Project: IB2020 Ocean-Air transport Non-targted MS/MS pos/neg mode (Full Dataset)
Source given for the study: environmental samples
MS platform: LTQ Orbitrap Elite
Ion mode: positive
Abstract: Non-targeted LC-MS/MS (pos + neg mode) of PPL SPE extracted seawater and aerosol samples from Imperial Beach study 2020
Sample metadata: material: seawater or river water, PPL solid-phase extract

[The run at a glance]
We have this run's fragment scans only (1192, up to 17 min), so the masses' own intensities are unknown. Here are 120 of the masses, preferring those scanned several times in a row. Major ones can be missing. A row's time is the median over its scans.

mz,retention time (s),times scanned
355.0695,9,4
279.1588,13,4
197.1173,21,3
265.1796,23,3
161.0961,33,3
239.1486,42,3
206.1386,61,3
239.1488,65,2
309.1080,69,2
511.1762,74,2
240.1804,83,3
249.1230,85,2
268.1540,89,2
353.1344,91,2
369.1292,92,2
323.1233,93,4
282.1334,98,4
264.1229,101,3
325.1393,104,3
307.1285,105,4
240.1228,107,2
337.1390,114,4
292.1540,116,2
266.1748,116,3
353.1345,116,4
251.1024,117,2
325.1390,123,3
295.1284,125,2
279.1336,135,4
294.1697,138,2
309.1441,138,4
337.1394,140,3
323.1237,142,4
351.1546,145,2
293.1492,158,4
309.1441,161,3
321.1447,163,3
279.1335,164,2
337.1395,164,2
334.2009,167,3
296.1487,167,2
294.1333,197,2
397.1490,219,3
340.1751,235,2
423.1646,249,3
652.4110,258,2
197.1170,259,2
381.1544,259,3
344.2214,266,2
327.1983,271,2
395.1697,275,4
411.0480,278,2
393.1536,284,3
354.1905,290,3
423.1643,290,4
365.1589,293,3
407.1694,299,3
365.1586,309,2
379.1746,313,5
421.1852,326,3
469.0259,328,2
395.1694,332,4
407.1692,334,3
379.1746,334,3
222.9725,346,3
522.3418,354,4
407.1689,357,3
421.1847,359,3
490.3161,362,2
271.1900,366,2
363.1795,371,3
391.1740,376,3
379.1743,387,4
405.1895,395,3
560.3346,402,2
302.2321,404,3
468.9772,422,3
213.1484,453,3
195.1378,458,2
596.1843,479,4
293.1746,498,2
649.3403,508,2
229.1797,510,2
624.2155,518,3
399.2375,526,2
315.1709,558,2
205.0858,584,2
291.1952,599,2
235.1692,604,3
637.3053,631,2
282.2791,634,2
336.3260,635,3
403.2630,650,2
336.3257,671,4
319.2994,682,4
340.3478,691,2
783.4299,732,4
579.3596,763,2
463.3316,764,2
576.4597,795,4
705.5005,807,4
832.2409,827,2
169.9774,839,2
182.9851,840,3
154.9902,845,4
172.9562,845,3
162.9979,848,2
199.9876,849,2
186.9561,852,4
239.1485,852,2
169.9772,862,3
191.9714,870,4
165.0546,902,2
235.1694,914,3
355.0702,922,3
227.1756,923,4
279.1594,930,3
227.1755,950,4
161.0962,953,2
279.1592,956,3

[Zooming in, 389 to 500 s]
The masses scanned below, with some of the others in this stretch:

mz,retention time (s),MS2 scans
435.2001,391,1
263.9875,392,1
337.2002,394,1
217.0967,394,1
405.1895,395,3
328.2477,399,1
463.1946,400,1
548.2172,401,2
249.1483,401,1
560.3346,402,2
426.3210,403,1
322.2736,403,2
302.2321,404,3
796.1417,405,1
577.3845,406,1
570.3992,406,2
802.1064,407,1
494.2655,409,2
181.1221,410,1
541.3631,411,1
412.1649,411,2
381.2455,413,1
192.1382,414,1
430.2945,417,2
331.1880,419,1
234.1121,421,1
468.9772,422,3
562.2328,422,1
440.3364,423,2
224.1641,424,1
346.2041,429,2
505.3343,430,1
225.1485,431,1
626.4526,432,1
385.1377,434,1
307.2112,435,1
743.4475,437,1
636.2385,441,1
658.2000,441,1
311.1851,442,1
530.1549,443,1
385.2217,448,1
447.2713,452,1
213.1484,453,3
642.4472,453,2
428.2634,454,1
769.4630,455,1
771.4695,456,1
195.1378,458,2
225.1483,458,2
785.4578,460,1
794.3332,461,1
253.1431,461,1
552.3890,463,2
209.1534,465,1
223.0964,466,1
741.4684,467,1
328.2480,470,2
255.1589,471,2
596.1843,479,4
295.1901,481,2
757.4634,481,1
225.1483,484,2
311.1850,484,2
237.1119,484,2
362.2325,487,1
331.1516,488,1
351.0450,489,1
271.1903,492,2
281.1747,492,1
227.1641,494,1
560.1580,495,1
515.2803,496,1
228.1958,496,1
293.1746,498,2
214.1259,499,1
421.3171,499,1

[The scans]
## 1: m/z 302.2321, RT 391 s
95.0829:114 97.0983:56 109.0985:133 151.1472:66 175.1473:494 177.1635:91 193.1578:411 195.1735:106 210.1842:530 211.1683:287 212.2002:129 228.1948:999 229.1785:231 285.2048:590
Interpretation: Ion formula C16H32NO4+; adduct and structure open.
Fragment ions:
- 151.1472: C11H19+ loss of C5H13NO4
- 175.1473: C13H19+
- 177.1635: C13H21+
- 193.1578: C13H21O+
- 195.1735: C13H23O+ loss of C3H9NO3
- 210.1842: C13H24NO+ loss of C3H8O3
- 211.1683: C13H23O2+ loss of C3H9NO2
- 212.2002: C13H26NO+ loss of C3H6O3
- 228.1948: C13H26NO2+ loss of C3H6O2
- 229.1785: C13H25O3+ loss of C3H7NO
- 285.2048: C16H29O4+ loss of NH3

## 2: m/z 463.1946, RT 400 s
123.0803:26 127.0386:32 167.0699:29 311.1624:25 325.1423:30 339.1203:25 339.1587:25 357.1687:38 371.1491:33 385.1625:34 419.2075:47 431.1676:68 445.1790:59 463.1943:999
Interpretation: Best ion formula, uncertain: C24H31O9+. A better scan would help confirm this.
Fragment ions:
- 123.0803: C8H11O+
- 127.0386: C6H7O3+
- 167.0699: C9H11O3+
- 311.1624: C20H23O3+ loss of C4H8O6
- 325.1423: C20H21O4+ loss of C4H10O5
- 357.1687: C21H25O5+ loss of C3H6O4
- 385.1625: C22H25O6+ loss of C2H6O3
- 431.1676: C23H27O8+ loss of CH4O
- 463.1943: C24H31O9+ (precursor)

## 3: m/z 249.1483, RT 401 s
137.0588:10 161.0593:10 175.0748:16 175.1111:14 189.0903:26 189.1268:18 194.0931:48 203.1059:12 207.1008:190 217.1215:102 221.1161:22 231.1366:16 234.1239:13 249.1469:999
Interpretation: Ion formula C15H21O3+; adduct and structure open.
Fragment ions:
- 137.0588: C8H9O2+ loss of C7H12O
- 161.0593: C10H9O2+ loss of C5H12O
- 175.0748: C11H11O2+ loss of C4H10O
- 175.1111: C12H15O+ loss of C3H6O2
- 189.0903: C12H13O2+ loss of C3H8O
- 189.1268: C13H17O+ loss of C2H4O2
- 194.0931: C11H14O3+•
- 203.1059: C13H15O2+ loss of C2H6O
- 207.1008: C12H15O3+ loss of C3H6
- 217.1215: C14H17O2+ loss of CH4O
- 221.1161: C13H17O3+ loss of C2H4
- 231.1366: C15H19O2+ loss of H2O
- 249.1469: C15H21O3+ (precursor)

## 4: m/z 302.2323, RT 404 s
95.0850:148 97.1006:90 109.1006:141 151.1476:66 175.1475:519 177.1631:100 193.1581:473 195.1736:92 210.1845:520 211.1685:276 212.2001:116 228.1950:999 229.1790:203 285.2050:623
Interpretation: Ion formula C16H32NO4+; adduct and structure open.
Fragment ions:
- 95.0850: C7H11+
- 97.1006: C7H13+
- 109.1006: C8H13+ loss of C8H19NO4
- 151.1476: C11H19+ loss of C5H13NO4
- 175.1475: C13H19+
- 177.1631: C13H21+
- 193.1581: C13H21O+
- 195.1736: C13H23O+ loss of C3H9NO3
- 210.1845: C13H24NO+ loss of C3H8O3
- 211.1685: C13H23O2+ loss of C3H9NO2
- 212.2001: C13H26NO+ loss of C3H6O3
- 228.1950: C13H26NO2+ loss of C3H6O2
- 229.1790: C13H25O3+ loss of C3H7NO
- 285.2050: C16H29O4+ loss of NH3

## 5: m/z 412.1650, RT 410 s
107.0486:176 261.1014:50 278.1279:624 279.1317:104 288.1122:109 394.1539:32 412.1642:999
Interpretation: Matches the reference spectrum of Coelenteramide. Formula C25H21N3O3, ion [M+H]+, structure Oc1ccc(-c2cnc(N=C(O)Cc3ccc(O)cc3)c(Cc3ccccc3)n2)cc1.
Fragment ions:
- 107.0486: C7H7O+ hydroxybenzyl
- 261.1014: C17H13N2O+ (*c1ncc(-c2ccc(O)cc2)nc1Cc1ccccc1)
- 278.1279: C17H16N3O+ loss of C8H6O2
- 288.1122: C18H14N3O+ loss of C7H8O2
- 394.1539: C25H20N3O2+ loss of H2O
- 412.1642: C25H22N3O3+ (precursor)

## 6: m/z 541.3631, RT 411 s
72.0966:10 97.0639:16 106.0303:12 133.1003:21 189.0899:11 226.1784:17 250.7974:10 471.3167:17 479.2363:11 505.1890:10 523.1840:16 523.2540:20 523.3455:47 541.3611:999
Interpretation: Best ion formula, uncertain: C32H49N2O5+. This ion alone may not settle the call.

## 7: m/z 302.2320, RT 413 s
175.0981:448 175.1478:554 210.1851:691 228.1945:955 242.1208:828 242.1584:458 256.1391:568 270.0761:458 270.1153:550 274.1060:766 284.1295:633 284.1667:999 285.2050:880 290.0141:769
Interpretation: Best ion formula, uncertain: C16H32NO4+. A better scan would help confirm this.

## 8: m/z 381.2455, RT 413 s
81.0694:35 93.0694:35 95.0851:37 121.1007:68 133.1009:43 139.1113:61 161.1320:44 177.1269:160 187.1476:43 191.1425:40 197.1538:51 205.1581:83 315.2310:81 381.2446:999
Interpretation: Precursor ion composition C22H37O3S+; no structure assigned.
Fragment ions:
- 81.0694: C6H9+
- 93.0694: C7H9+
- 95.0851: C7H11+
- 121.1007: C9H13+
- 133.1009: C10H13+
- 139.1113: C9H15O+
- 161.1320: C12H17+
- 177.1269: C12H17O+
- 187.1476: C14H19+ loss of C8H18O3S
- 191.1425: C13H19O+ loss of C9H18O2S
- 205.1581: C14H21O+ loss of C8H16O2S
- 315.2310: C21H31O2+
- 381.2446: C22H37O3S+ (precursor)

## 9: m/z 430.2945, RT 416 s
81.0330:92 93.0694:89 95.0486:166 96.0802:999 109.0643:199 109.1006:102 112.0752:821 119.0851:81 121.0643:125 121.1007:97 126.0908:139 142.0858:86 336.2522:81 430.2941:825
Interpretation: Ion formula C26H40NO4+; adduct and structure open.
Fragment ions:
- 81.0330: C5H5O+
- 93.0694: C7H9+
- 95.0486: C6H7O+
- 96.0802: C6H10N+
- 109.0643: C7H9O+
- 109.1006: C8H13+
- 112.0752: C6H10NO+
- 119.0851: C9H11+
- 121.0643: C8H9O+
- 121.1007: C9H13+
- 126.0908: C7H12NO+
- 142.0858: C7H12NO2+
- 336.2522: C20H34NO3+ loss of C6H6O
- 430.2941: C26H40NO4+ (precursor)

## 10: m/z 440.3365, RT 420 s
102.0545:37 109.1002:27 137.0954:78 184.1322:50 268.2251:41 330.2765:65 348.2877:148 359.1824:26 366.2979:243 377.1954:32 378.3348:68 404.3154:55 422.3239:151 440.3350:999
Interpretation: Ion formula C25H46NO5+; adduct and structure open.
Fragment ions:
- 102.0545: C4H8NO2+
- 109.1002: C8H13+
- 137.0954: C9H13O+
- 184.1322: C10H18NO2+
- 268.2251: C16H30NO2+ loss of C9H16O3
- 348.2877: C22H38NO2+ loss of C3H8O3
- 366.2979: C22H40NO3+ loss of C3H6O2
- 378.3348: C24H44NO2+ loss of CH2O3
- 404.3154: C25H42NO3+ loss of 2 H2O
- 422.3239: C25H44NO4+ loss of H2O
- 440.3350: C25H46NO5+ (precursor)

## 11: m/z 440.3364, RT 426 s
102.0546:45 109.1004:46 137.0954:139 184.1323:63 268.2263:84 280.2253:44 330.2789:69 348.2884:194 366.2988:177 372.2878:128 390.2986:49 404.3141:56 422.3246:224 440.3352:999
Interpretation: Ion formula C25H46NO5+; adduct and structure open.
Fragment ions:
- 102.0546: C4H8NO2+
- 109.1004: C8H13+
- 137.0954: C9H13O+
- 184.1323: C10H18NO2+
- 268.2263: C16H30NO2+ loss of C9H16O3
- 280.2253: C17H30NO2+ loss of C8H16O3
- 348.2884: C22H38NO2+ loss of C3H8O3
- 366.2988: C22H40NO3+ loss of C3H6O2
- 372.2878: C24H38NO2+
- 390.2986: C24H40NO3+
- 404.3141: C25H42NO3+ loss of 2 H2O
- 422.3246: C25H44NO4+ loss of H2O
- 440.3352: C25H46NO5+ (precursor)

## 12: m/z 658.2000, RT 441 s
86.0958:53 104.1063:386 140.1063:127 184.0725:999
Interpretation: By mass alone: 140.1063 C8H14NO+, 104.1063 C5H14NO+, 86.0958 C5H12N+. Formula: undetermined. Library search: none.

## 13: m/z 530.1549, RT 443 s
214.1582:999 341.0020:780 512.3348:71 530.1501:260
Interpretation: Formula candidates: C24H30NNaO9P+ 0.16. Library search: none.

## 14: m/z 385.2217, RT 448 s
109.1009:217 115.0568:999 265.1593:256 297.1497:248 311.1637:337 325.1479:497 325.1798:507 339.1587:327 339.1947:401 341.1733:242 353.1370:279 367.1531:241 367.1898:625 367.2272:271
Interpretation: Best ion formula, uncertain: C20H33O7+. This ion alone may not settle the call.

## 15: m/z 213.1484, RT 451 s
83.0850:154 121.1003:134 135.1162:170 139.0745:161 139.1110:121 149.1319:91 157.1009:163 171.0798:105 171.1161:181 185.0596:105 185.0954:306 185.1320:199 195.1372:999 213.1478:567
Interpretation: Likely formula C12H20O3 ([M+H]+, ion C12H21O3+).
Fragment ions:
- 83.0850: C6H11+ loss of C6H10O3
- 121.1003: C9H13+ loss of C3H8O3
- 135.1162: C10H15+ loss of C2H6O3
- 139.0745: C8H11O2+ loss of C4H10O
- 139.1110: C9H15O+ loss of C3H6O2
- 149.1319: C11H17+ loss of CH2O2 + H2O
- 195.1372: C12H19O2+ loss of H2O
- 213.1478: C12H21O3+ (precursor)

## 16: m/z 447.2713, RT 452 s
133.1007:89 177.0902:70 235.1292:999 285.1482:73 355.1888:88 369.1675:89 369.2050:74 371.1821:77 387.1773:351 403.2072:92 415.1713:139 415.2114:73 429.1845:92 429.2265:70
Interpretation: Comes out with scan 15, and the two masses fit one molecule, C12H20O3, as [M+H]+ there and [2M+Na]+ here. The ion is then C24H40NaO6+.
Fragment ions:
- 133.1007: C10H13+
- 177.0902: C11H13O2+
- 235.1292: C12H20NaO3+
- 403.2072: C21H32NaO6+ loss of C3H8

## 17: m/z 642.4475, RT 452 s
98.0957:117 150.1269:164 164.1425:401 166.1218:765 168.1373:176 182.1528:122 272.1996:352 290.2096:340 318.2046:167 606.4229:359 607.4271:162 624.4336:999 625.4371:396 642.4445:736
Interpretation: Likely formula C37H59N3O6 ([M+H]+, ion C37H60N3O6+).
Fragment ions:
- 98.0957: C6H12N+
- 150.1269: C10H16N+
- 164.1425: C11H18N+
- 166.1218: C10H16NO+
- 168.1373: C10H18NO+
- 182.1528: C11H20NO+
- 272.1996: C18H26NO+
- 290.2096: C18H28NO2+
- 318.2046: C19H28NO3+
- 606.4229: C37H56N3O4+ loss of 2 H2O
- 624.4336: C37H58N3O5+ loss of H2O
- 642.4445: C37H60N3O6+ (precursor)

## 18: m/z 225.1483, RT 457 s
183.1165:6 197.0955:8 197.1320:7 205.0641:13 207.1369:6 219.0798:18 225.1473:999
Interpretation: Ion formula C13H21O3+; adduct and structure open. A better scan would help confirm this.

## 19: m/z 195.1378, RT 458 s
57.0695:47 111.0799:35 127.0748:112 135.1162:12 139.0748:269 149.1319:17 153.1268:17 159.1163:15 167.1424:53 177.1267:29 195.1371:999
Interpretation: Ion formula C12H19O2+; adduct and structure open.
Fragment ions:
- 57.0695: C4H9+ loss of C8H10O2
- 111.0799: C7H11O+ loss of C5H8O
- 127.0748: C7H11O2+ loss of C5H8
- 135.1162: C10H15+ loss of C2H4O2
- 139.0748: C8H11O2+ loss of C4H8
- 149.1319: C11H17+ loss of CH2O2
- 153.1268: C10H17O+ loss of C2H2O
- 159.1163: C12H15+ loss of 2 H2O
- 167.1424: C11H19O+ loss of CO
- 177.1267: C12H17O+ loss of H2O
- 195.1371: C12H19O2+ (precursor)

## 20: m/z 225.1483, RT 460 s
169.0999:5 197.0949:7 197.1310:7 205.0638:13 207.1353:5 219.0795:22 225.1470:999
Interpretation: Ion formula C13H21O3+; adduct and structure open. A better scan would help confirm this.

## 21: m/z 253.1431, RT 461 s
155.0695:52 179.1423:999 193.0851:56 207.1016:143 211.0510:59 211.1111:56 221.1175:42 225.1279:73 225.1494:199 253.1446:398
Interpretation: Ion formula C14H21O4+; adduct and structure open.
Fragment ions:
- 155.0695: C8H11O3+ loss of C6H10O
- 179.1423: C12H19O+ loss of C2H2O3
- 193.0851: C11H13O3+ loss of C3H8O
- 207.1016: C12H15O3+ loss of C2H6O
- 253.1446: C14H21O4+ (precursor)

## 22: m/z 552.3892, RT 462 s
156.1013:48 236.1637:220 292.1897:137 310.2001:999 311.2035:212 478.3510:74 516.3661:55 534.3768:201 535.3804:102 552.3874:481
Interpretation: Best ion formula, uncertain: C31H54NO7+.
Fragment ions:
- 156.1013: C8H14NO2+
- 236.1637: C14H22NO2+
- 292.1897: C17H26NO3+
- 310.2001: C17H28NO4+
- 478.3510: C28H48NO5+ loss of C3H6O2
- 516.3661: C31H50NO5+ loss of 2 H2O
- 534.3768: C31H52NO6+ loss of H2O
- 552.3874: C31H54NO7+ (precursor)

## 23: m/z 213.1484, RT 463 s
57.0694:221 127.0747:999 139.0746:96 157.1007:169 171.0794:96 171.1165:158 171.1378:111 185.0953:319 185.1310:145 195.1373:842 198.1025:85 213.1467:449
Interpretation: Likely formula C12H20O3 ([M+H]+, ion C12H21O3+).
Fragment ions:
- 57.0694: C4H9+ loss of C8H12O3
- 127.0747: C7H11O2+ loss of C5H10O
- 139.0746: C8H11O2+ loss of C4H10O
- 171.1378: C10H19O2+ loss of C2H2O
- 195.1373: C12H19O2+ loss of H2O
- 213.1467: C12H21O3+ (precursor)

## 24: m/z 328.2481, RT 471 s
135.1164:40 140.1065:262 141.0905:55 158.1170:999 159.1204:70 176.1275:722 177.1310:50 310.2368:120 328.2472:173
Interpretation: C18H33NO4, [M+H]+, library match (level 2). SMILES CC(C)CC1NC(=O)CCCCCCCC(C)OC(=O)CC1O.
Fragment ions:
- 135.1164: C10H15+ loss of C8H19NO4
- 140.1065: C8H14NO+ loss of C10H20O3
- 158.1170: C8H16NO2+ loss of C10H18O2
- 176.1275: C8H18NO3+ loss of C10H16O
- 310.2368: C18H32NO3+ loss of H2O
- 328.2472: C18H34NO4+ (precursor)

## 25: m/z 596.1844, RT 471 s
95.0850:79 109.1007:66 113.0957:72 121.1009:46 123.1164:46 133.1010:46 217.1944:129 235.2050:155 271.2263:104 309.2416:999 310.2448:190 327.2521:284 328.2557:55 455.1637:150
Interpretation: Mass differences fit C2H8NO4P to 455.1637. By mass alone: 113.0957 C7H13O+, 109.1007 C8H13+, 95.0850 C7H11+. Formula: undetermined. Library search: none.

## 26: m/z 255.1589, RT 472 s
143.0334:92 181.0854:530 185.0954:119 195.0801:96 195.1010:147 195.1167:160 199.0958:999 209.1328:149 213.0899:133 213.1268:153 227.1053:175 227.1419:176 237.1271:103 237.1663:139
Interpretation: Best ion formula, uncertain: C14H23O4+.
Ranked candidates for C14H22O4 [M+H]+:
- diethyl 2-(2-methylprop-2-enyl)-2-prop-2-enylpropanedioate, C=CCC(CC(=C)C)(C(=O)OCC)C(=O)OCC (14%)
- diethyl 2-[(E)-but-2-en-2-yl]-2-prop-2-enylpropanedioate, C=CCC(C(=O)OCC)(C(=O)OCC)C(C)=CC (12%)
- other (74%)
Fragment ions:
- 143.0334: C6H7O4+ loss of C8H16
- 181.0854: C10H13O3+ loss of C4H10O
- 185.0954: C13H13O+
- 195.1010: C11H15O3+ loss of C3H8O
- 199.0958: C10H15O4+ loss of C4H8

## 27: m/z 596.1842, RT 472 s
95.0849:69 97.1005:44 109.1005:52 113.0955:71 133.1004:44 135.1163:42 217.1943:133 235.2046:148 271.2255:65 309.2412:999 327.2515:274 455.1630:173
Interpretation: Mass differences fit C2H8NO4P to 455.1630. By mass alone: 113.0955 C7H13O+, 109.1005 C8H13+, 95.0849 C7H11+. Formula: undetermined. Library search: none.

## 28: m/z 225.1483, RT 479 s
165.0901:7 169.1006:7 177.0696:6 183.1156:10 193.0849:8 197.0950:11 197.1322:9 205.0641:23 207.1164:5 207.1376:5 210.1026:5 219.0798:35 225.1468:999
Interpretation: Ion formula C13H21O3+; adduct and structure open. A better scan would help confirm this.

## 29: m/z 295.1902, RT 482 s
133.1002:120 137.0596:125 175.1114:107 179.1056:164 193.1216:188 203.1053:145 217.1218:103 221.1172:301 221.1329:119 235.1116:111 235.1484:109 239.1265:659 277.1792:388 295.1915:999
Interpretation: Mass differences fit H2O to 277.1792, C4H8 to 239.1265. By mass alone: 133.1002 C10H13+. Formula: undetermined. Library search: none.

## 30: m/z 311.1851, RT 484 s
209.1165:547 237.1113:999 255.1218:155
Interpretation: Likely formula C17H26O5 ([M+H]+, ion C17H27O5+).
Fragment ions:
- 209.1165: C12H17O3+ loss of C5H10O2
- 237.1113: C13H17O4+ loss of C4H10O
- 255.1218: C13H19O5+ loss of C4H8

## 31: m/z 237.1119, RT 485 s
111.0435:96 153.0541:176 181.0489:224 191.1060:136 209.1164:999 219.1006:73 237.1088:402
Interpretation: Ion formula C13H17O4+; adduct and structure open.
Fragment ions:
- 111.0435: C6H7O2+ loss of C7H10O2
- 153.0541: C8H9O3+ loss of C5H8O
- 181.0489: C9H9O4+ loss of C4H8
- 191.1060: C12H15O2+ loss of CH2O2
- 209.1164: C12H17O3+ loss of CO
- 219.1006: C13H15O3+ loss of H2O
- 237.1088: C13H17O4+ (precursor)

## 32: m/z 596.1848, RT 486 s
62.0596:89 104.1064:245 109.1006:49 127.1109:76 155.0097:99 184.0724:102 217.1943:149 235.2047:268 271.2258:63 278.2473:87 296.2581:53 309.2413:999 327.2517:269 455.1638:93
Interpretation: By mass alone: 127.1109 C8H15O+, 104.1064 C5H14NO+, 62.0596 C2H8NO+. Formula candidates: C22H35N3O14P+ 0.10. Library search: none.

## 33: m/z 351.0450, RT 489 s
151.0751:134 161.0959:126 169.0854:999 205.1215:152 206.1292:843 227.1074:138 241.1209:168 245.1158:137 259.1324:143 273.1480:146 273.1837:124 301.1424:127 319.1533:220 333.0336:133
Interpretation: Mass differences fit H2O to 333.0336. Formula: undetermined. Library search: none.

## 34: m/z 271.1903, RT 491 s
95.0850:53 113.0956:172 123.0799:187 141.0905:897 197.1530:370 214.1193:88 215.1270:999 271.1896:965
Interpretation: Likely formula C15H26O4 ([M+H]+, ion C15H27O4+).
Fragment ions:
- 95.0850: C7H11+ loss of C8H16O4
- 113.0956: C7H13O+ loss of C8H14O3
- 123.0799: C8H11O+ loss of C7H16O3
- 141.0905: C8H13O2+ loss of C7H14O2
- 197.1530: C12H21O2+ loss of C3H6O2
- 215.1270: C11H19O4+ loss of C4H8
- 271.1896: C15H27O4+ (precursor)

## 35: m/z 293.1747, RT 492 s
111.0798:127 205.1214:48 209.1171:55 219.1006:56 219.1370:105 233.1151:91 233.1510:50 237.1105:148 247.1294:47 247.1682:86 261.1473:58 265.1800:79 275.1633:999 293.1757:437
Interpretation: Ion formula C17H25O4+; adduct and structure open.
Fragment ions:
- 111.0798: C7H11O+ loss of C10H14O3
- 205.1214: C13H17O2+ loss of C4H8O2
- 209.1171: C12H17O3+ loss of C5H8O
- 219.1006: C13H15O3+ loss of C4H10O
- 219.1370: C14H19O2+ loss of C3H6O2
- 237.1105: C13H17O4+ loss of C4H8
- 247.1682: C16H23O2+ loss of CH2O2
- 261.1473: C16H21O3+ loss of CH4O
- 275.1633: C17H23O3+ loss of H2O
- 293.1757: C17H25O4+ (precursor)

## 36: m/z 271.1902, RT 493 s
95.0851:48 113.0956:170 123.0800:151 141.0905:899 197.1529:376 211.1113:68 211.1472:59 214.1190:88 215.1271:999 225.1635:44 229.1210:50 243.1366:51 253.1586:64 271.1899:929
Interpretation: Likely formula C15H26O4 ([M+H]+, ion C15H27O4+).
Fragment ions:
- 95.0851: C7H11+ loss of C8H16O4
- 113.0956: C7H13O+ loss of C8H14O3
- 123.0800: C8H11O+ loss of C7H16O3
- 141.0905: C8H13O2+ loss of C7H14O2
- 197.1529: C12H21O2+ loss of C3H6O2
- 215.1271: C11H19O4+ loss of C4H8
- 271.1899: C15H27O4+ (precursor)

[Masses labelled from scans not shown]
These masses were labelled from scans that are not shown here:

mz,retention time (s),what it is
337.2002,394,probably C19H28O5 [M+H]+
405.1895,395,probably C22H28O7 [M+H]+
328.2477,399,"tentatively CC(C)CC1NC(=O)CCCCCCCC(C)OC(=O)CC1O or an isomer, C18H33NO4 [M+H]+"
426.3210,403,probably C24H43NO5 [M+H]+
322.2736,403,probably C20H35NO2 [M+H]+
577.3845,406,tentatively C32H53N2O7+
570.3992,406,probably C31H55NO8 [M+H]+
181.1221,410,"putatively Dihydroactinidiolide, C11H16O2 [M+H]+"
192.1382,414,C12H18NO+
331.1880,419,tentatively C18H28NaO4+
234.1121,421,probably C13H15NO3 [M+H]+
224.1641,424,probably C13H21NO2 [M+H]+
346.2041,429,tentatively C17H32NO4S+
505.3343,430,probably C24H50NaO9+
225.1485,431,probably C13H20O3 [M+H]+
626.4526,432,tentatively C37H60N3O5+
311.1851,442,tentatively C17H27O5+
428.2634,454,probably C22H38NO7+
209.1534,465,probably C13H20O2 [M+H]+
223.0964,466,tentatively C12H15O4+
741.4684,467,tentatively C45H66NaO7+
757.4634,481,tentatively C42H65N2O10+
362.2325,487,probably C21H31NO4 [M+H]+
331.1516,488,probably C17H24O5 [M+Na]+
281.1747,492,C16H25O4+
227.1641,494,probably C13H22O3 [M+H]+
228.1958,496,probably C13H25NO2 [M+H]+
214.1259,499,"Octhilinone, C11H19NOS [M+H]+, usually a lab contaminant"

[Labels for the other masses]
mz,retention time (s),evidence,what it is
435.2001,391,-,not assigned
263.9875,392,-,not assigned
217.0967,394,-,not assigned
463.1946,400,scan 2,tentatively C24H31O9+
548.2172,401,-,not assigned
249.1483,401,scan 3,C15H21O3+
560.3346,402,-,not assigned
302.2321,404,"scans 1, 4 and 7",C16H32NO4+
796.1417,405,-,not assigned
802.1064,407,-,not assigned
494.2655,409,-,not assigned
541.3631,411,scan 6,tentatively C32H49N2O5+
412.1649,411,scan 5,"putatively Coelenteramide, C25H21N3O3 [M+H]+"
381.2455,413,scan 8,C22H37O3S+
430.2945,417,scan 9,C26H40NO4+
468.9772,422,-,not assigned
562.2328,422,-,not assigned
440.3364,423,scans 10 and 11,C25H46NO5+
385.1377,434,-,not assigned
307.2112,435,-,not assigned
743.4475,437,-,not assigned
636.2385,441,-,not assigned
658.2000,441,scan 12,not assigned
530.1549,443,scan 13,not assigned
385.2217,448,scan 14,tentatively C20H33O7+
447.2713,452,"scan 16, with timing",probably [2M+Na]+ of the molecule that gives 213.1484 (C12H20O3)
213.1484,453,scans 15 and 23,probably C12H20O3 [M+H]+
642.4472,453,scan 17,probably C37H59N3O6 [M+H]+
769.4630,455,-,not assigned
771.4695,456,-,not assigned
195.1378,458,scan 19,C12H19O2+
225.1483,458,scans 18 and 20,probably C13H21O3+
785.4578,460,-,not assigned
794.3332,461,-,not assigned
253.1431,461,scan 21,C14H21O4+
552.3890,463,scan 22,tentatively C31H54NO7+
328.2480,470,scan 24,"putatively CC(C)CC1NC(=O)CCCCCCCC(C)OC(=O)CC1O, C18H33NO4 [M+H]+"
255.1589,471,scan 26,tentatively C14H23O4+
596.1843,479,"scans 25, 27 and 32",not assigned
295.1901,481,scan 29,not assigned
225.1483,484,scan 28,probably C13H21O3+
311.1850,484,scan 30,probably C17H26O5 [M+H]+
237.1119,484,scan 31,C13H17O4+
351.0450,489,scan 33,not assigned
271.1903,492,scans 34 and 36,probably C15H26O4 [M+H]+
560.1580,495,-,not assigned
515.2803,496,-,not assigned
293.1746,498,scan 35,C17H25O4+
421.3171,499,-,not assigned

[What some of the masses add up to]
- At 453 s, 2 masses probably come from one molecule, C12H20O3: 213.1484 [M+H]+ and 447.2713 [2M+Na]+.